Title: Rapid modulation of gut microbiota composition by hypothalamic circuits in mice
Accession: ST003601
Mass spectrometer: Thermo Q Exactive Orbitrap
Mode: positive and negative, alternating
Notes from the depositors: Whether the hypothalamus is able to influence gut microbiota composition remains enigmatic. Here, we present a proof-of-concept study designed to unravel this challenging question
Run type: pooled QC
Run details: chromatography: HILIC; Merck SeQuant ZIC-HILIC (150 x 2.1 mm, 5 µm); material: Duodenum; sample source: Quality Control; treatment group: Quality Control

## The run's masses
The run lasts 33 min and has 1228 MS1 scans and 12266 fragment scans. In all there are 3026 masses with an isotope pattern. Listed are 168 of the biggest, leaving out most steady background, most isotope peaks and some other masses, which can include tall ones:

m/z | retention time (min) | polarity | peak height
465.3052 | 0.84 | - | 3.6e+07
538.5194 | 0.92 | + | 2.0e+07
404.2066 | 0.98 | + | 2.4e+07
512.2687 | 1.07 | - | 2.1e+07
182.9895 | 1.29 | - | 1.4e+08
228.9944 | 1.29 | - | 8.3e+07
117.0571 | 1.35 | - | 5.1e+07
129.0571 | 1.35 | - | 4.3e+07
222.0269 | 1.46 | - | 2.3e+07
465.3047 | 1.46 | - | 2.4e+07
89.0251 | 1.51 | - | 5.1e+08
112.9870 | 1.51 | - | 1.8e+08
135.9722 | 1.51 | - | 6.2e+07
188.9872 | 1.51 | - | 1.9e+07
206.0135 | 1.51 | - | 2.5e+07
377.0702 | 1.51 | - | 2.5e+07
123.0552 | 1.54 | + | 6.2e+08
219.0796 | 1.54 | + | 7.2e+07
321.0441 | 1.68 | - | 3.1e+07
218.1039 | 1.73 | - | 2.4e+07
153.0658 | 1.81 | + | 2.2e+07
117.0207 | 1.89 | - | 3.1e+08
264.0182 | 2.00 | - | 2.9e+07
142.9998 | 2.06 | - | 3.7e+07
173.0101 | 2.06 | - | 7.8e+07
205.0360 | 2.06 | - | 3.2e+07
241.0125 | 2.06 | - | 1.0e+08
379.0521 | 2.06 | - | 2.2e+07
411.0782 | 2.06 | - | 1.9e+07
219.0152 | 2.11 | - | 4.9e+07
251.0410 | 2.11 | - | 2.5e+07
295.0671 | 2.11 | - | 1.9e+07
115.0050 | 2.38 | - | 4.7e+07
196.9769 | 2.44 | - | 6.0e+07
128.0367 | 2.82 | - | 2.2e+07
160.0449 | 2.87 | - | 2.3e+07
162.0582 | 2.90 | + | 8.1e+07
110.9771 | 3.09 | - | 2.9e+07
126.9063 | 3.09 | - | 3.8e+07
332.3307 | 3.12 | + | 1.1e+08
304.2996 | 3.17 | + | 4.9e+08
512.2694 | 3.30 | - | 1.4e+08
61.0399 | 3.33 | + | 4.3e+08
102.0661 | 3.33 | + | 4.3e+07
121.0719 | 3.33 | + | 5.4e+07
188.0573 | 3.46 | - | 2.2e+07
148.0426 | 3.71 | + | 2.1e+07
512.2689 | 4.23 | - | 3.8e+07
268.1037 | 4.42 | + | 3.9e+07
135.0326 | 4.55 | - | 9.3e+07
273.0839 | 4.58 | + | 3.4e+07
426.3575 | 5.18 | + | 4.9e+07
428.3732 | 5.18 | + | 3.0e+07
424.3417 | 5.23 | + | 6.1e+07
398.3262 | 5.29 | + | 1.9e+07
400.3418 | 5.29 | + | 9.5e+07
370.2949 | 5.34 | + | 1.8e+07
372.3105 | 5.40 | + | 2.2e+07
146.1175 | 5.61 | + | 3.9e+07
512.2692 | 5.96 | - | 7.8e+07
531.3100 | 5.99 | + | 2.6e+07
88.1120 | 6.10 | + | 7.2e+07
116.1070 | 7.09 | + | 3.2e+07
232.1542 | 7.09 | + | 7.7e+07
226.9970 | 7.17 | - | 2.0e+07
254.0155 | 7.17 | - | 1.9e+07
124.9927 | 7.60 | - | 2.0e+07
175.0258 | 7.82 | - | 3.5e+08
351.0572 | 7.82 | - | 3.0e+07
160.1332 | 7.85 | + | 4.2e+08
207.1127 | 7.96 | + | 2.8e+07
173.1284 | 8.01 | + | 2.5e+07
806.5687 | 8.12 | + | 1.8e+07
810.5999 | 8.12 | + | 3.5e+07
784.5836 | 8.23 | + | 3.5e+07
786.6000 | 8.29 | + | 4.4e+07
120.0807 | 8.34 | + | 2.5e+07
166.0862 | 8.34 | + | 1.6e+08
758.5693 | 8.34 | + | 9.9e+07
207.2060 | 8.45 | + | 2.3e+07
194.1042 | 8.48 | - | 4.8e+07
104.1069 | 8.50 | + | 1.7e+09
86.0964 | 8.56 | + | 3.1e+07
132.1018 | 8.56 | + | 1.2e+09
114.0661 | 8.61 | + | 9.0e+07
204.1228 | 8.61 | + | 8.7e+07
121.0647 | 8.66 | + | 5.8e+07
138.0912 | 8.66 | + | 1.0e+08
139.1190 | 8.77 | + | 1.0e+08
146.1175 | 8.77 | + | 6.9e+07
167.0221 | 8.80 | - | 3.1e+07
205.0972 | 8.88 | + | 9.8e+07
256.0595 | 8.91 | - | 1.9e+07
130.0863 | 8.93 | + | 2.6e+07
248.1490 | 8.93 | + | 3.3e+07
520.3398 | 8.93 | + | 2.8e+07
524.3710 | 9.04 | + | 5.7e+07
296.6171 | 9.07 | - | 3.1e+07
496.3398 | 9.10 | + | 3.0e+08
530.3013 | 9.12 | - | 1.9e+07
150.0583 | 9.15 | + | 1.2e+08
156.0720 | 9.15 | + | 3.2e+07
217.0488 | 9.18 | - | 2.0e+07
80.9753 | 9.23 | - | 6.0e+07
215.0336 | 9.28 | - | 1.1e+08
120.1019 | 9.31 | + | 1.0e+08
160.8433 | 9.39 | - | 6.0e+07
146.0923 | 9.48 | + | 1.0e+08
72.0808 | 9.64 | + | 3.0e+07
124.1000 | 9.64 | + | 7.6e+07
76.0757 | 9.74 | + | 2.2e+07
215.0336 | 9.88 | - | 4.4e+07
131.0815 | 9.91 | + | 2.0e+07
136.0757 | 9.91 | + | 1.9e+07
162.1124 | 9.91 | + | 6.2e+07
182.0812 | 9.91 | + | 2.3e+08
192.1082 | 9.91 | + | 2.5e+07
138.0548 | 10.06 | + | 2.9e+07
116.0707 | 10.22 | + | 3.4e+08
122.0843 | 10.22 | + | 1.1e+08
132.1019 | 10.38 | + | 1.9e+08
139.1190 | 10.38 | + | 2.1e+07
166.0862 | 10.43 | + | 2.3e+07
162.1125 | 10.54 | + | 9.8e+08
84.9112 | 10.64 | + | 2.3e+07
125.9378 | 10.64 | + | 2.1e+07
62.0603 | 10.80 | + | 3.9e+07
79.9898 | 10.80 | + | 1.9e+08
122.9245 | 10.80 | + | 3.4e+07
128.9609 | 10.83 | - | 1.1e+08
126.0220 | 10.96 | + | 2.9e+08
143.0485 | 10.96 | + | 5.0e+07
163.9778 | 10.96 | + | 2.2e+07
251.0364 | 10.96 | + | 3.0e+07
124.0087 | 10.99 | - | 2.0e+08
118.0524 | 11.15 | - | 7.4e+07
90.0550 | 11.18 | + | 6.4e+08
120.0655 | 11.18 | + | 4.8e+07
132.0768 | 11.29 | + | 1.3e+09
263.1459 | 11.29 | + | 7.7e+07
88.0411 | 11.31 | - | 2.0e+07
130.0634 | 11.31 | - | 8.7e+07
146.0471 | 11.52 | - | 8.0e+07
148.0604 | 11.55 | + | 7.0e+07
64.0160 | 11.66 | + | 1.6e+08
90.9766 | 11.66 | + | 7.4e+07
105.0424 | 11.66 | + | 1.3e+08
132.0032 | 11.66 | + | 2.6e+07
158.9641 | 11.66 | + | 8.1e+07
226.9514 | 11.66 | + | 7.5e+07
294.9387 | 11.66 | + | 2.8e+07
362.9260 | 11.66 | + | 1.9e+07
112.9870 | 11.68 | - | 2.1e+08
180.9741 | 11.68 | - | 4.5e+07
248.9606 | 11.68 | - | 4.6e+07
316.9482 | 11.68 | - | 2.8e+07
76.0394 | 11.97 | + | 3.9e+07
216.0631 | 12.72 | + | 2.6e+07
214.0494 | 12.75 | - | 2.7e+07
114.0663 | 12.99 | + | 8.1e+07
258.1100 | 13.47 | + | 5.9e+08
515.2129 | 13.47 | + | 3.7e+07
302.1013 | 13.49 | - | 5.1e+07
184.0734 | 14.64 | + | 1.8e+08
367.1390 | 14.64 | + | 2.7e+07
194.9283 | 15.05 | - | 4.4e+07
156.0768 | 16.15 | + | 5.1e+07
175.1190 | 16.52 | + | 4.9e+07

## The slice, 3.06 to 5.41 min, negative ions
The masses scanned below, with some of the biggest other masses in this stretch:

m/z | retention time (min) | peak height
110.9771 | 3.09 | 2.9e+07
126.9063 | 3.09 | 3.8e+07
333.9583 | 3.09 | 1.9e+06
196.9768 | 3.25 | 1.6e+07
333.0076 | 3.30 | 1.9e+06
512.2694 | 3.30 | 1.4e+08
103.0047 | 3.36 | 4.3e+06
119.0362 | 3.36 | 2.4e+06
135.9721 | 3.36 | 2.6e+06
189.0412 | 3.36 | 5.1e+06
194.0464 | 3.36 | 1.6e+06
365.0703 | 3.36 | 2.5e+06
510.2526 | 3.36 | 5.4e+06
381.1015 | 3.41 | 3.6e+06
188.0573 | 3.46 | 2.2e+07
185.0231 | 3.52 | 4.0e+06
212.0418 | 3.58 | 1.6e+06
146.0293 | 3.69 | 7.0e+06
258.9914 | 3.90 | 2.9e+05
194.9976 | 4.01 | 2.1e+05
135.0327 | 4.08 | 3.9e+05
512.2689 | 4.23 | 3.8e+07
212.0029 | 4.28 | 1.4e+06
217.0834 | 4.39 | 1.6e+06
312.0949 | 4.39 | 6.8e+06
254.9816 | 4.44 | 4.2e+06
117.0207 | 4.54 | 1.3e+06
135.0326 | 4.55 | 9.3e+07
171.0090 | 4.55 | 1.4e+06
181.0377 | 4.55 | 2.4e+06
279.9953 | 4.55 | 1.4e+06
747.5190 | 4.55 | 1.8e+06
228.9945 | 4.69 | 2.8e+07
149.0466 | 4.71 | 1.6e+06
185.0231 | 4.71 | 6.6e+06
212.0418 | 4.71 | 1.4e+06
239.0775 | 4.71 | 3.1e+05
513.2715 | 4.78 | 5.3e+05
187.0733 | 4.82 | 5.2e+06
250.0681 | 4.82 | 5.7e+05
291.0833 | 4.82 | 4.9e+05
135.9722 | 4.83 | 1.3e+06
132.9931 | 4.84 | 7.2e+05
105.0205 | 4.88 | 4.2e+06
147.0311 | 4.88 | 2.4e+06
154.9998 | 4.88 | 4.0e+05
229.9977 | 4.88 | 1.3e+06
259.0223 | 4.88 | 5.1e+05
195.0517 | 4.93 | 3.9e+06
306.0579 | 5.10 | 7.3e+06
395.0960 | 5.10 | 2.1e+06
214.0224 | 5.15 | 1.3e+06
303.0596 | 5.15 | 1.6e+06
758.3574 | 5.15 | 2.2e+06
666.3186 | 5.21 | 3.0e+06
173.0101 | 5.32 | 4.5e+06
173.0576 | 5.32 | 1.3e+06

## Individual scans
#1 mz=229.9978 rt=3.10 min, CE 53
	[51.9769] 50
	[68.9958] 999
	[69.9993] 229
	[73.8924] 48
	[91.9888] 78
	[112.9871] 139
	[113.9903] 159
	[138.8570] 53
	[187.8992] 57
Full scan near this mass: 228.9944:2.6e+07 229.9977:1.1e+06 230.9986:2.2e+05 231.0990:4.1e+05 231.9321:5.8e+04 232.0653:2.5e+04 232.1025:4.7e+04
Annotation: Ion formula probably C4H3F6O4-. What was isolated is the M+1 isotope of that ion. Confidence 0.55.

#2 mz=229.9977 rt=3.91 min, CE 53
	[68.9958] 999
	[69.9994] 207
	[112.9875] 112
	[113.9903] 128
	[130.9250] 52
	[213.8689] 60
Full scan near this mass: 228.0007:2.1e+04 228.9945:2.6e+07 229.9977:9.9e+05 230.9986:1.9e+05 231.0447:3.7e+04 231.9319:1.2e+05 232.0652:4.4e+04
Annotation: Ion formula probably C4H3F6O4-. What was isolated is the M+1 isotope of that ion. Confidence 0.86.

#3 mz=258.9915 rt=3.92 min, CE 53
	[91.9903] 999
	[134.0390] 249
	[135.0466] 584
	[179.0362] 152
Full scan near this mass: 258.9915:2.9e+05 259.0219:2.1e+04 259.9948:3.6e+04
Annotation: Ion formula probably C9H7O7S-. Confidence 0.70. Class: Cinnamic acids and derivatives.
Chance of each structure for C9H8O7S [M-H]-: caffeic acid 3-sulfate, O=C(O)C=Cc1ccc(O)c(OS(=O)(=O)O)c1, p=0.08; Caffeic acid 4-O-sulfate, O=C(O)C=Cc1ccc(OS(=O)(=O)O)c(O)c1, p=0.04; none of these, p=0.88

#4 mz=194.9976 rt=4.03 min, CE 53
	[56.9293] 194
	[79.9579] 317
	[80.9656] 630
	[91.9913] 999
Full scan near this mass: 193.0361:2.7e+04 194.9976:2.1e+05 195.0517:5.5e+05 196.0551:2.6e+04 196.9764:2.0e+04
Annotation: Likely inorganic or metal-containing ion. Confidence 0.65. The spectrum may be mixed.

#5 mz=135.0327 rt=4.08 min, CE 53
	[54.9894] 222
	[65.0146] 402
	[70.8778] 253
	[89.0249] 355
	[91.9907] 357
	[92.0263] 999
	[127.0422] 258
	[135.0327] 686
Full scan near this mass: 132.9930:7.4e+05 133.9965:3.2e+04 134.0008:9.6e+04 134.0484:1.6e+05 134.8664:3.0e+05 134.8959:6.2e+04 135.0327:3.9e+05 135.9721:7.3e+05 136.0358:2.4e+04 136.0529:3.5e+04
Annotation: Neutral losses: HNCO to 92.0263. No formula scored well. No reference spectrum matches. The spectrum may be mixed.

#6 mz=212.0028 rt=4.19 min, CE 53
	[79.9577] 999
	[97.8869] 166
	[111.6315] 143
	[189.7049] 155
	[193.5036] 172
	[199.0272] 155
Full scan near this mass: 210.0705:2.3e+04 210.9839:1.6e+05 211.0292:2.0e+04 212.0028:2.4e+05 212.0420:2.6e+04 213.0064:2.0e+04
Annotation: Likely inorganic or metal-containing ion. A better scan would help confirm this. Confidence 0.78.

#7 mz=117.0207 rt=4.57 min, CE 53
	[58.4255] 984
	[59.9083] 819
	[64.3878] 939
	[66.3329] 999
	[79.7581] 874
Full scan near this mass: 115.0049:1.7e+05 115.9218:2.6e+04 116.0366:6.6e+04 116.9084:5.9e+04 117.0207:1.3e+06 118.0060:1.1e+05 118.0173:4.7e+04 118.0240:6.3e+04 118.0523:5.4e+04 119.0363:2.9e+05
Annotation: Ion formula probably C5HN4-. This ion alone may not settle the call. Much of the strong signal is not assigned to this ion.

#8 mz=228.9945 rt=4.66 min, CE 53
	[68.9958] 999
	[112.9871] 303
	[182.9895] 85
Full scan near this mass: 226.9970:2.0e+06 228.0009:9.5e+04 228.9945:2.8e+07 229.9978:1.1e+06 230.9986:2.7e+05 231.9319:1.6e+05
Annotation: Ion formula probably C4H3F6O4-. Confidence 0.84.
Peaks: m/z 68.9958 CF3-; m/z 182.9895 C3HF6O2- loss of CH2O2

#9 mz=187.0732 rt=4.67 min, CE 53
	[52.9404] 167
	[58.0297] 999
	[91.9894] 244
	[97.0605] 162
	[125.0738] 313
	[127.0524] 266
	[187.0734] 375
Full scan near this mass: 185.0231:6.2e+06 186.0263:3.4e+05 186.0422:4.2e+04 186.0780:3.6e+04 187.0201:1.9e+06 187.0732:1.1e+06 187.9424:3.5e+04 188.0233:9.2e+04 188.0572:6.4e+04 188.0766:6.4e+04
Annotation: Ion formula probably C7H11N2O4-. Confidence 0.88. The spectrum may be mixed.
Peaks: m/z 58.0297 C2H4NO-; m/z 127.0524 C5H7N2O2- loss of C2H4O2; m/z 187.0734 precursor

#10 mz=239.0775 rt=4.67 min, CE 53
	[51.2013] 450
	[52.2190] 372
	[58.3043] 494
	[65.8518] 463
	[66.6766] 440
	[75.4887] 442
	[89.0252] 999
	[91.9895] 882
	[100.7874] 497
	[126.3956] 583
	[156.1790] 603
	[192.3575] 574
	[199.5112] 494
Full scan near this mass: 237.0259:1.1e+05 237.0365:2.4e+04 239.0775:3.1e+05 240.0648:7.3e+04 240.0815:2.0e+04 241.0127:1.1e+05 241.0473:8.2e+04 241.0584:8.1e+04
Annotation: Ion formula probably C8H15O8-. A better scan would help confirm this. Much of the strong signal is not assigned to this ion.

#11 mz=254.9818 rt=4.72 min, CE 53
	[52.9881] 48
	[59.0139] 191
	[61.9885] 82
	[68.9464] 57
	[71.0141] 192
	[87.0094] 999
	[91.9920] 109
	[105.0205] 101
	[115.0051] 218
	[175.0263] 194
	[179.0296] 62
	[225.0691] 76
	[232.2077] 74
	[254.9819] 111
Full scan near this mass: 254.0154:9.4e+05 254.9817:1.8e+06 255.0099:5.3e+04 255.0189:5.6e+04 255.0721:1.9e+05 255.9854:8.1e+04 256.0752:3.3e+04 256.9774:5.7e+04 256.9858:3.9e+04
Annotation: Neutral losses: SO3 to 175.0263. Small ions: 71.0141 C3H3O2-, 59.0139 C2H3O2-. No formula scored well. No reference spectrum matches.

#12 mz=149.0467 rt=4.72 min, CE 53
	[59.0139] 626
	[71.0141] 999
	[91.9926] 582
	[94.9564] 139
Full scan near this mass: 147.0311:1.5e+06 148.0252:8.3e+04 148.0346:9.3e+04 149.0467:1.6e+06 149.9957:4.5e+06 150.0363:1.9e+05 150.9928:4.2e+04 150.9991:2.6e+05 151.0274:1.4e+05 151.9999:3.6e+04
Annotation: Ion C5H9O5-, likely [M-H]- of C5H10O5; structure open. Confidence 0.70.
Peaks: m/z 59.0139 C2H3O2- loss of C3H6O3; m/z 71.0141 C3H3O2- loss of C2H6O3

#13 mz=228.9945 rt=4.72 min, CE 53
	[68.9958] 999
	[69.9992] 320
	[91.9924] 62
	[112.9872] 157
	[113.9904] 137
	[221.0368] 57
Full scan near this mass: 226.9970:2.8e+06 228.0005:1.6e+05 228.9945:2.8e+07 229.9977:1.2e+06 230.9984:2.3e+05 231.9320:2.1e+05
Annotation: The ion is C4H3F6O4-. Confidence 0.97. Class: Organooxygen compounds. A better scan would help confirm this.
Peaks: m/z 68.9958 CF3-

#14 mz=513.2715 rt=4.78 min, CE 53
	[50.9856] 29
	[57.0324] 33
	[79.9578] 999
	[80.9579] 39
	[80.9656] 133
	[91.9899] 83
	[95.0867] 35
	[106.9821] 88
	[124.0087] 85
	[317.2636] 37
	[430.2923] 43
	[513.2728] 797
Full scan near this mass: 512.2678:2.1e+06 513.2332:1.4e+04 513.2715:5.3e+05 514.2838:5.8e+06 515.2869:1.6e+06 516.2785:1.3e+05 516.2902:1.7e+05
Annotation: Ion C26H42NO7S-, likely [M-H]- of C26H43NO7S; structure open. Confidence 0.85. Class: Steroids and steroid derivatives. What was isolated is the M+1 isotope of that ion.

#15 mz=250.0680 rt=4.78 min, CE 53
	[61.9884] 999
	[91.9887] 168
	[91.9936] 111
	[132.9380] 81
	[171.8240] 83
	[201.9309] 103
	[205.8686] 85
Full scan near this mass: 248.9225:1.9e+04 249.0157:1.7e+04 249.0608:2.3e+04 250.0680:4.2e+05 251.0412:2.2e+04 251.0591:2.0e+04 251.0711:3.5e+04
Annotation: Formula candidates: C7H12N3O7-, score 0.39. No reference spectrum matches.

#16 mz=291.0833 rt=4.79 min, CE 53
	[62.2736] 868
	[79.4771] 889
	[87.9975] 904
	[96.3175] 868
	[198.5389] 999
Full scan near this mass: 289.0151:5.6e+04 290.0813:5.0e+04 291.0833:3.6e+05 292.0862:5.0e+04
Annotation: Ion formula probably C10H15N2O8-. A better scan would help confirm this. Much of the strong signal is not assigned to this ion.

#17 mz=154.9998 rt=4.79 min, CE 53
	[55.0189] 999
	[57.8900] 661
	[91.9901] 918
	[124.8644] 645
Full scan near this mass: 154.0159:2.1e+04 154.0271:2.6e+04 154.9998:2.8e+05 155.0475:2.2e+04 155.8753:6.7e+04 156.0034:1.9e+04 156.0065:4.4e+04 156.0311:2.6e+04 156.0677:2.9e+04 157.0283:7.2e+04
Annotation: Ion formula probably C6H3O5-. Confidence 0.66.
Peaks: m/z 55.0189 C3H3O- loss of C3O4

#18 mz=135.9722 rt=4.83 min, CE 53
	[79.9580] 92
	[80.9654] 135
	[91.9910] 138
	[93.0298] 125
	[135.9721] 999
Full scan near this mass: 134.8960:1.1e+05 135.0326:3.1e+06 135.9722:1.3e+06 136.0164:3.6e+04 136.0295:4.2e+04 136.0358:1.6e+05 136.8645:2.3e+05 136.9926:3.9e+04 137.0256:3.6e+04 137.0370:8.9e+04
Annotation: Likely inorganic or metal-containing ion. A better scan would help confirm this. Confidence 0.78.

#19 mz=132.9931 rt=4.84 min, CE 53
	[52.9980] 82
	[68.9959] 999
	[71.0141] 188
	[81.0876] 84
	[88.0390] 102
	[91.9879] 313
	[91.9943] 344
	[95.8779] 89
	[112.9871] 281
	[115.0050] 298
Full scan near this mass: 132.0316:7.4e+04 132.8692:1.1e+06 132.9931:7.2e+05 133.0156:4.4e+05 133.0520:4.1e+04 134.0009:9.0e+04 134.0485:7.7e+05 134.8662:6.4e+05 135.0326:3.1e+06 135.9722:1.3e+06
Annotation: Small ions: 71.0141 C3H3O2-. No formula scored well. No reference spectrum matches. The spectrum may be mixed.

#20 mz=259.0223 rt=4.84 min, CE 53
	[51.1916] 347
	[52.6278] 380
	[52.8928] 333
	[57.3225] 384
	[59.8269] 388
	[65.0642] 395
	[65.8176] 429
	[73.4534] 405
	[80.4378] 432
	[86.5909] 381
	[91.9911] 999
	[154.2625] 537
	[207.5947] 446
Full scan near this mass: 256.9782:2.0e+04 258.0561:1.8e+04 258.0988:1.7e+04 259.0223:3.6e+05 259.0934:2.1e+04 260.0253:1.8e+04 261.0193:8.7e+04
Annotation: Ion formula probably C6H12O9P-. Much of the strong signal is not assigned to this ion.

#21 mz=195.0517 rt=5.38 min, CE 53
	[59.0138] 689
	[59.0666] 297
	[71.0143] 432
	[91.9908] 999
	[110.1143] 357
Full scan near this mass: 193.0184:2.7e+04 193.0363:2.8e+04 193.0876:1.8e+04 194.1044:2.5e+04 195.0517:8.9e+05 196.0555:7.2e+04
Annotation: Ion formula probably C6H11O7-. A better scan would help confirm this. Confidence 0.78.
Peaks: m/z 59.0138 C2H3O2-; m/z 71.0143 C3H3O2-

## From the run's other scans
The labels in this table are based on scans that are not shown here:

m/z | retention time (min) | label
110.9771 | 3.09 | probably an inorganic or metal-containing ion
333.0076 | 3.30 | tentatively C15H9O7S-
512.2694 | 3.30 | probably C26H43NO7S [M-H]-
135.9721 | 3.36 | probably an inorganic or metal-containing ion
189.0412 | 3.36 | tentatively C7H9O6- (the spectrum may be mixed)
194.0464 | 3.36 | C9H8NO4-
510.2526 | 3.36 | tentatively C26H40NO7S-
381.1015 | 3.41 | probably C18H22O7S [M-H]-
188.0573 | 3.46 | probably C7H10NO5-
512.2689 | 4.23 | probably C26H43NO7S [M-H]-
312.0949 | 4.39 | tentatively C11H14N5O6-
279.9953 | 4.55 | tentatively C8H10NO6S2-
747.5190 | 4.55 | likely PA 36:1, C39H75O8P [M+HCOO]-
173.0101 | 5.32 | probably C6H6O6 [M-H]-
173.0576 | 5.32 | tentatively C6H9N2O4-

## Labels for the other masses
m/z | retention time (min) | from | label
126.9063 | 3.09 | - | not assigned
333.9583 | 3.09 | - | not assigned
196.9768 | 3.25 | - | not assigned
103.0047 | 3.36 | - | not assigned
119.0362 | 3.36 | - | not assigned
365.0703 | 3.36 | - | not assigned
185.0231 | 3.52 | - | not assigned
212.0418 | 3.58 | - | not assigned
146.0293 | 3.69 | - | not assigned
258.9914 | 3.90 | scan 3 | tentatively C9H7O7S-
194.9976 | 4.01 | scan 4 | probably an inorganic or metal-containing ion
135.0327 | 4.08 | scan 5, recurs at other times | not assigned (perhaps background, or a peak's tail)
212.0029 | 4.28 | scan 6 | probably an inorganic or metal-containing ion
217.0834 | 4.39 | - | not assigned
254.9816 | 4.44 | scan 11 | not assigned
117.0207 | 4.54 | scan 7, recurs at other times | tentatively C5HN4- (the spectrum may be mixed) (perhaps background, or a peak's tail)
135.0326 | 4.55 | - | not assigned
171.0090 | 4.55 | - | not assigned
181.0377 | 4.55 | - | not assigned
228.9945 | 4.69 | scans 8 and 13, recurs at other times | tentatively C4H3F6O4- (perhaps background, or a peak's tail)
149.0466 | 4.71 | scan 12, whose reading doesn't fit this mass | not assigned
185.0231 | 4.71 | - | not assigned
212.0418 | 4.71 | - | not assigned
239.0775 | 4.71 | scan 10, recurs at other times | tentatively C8H15O8- (the spectrum may be mixed) (perhaps background, or a peak's tail)
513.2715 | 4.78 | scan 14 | perhaps an isotope peak of C26H42NO7S-
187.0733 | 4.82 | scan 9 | tentatively C7H11N2O4- (the spectrum may be mixed)
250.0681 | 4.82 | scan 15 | not assigned
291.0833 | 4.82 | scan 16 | tentatively C10H15N2O8- (the spectrum may be mixed)
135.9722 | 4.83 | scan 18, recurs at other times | probably an inorganic or metal-containing ion (perhaps background, or a peak's tail)
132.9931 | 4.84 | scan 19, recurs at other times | not assigned (perhaps background, or a peak's tail)
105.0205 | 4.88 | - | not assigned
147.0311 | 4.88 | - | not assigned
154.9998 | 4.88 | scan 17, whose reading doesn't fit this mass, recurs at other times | not assigned (perhaps background, or a peak's tail)
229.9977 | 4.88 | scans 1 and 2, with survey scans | probably an isotope peak of 226.9970
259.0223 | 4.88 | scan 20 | tentatively C6H12O9P- (the spectrum may be mixed)
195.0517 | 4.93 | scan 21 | tentatively C6H11O7-
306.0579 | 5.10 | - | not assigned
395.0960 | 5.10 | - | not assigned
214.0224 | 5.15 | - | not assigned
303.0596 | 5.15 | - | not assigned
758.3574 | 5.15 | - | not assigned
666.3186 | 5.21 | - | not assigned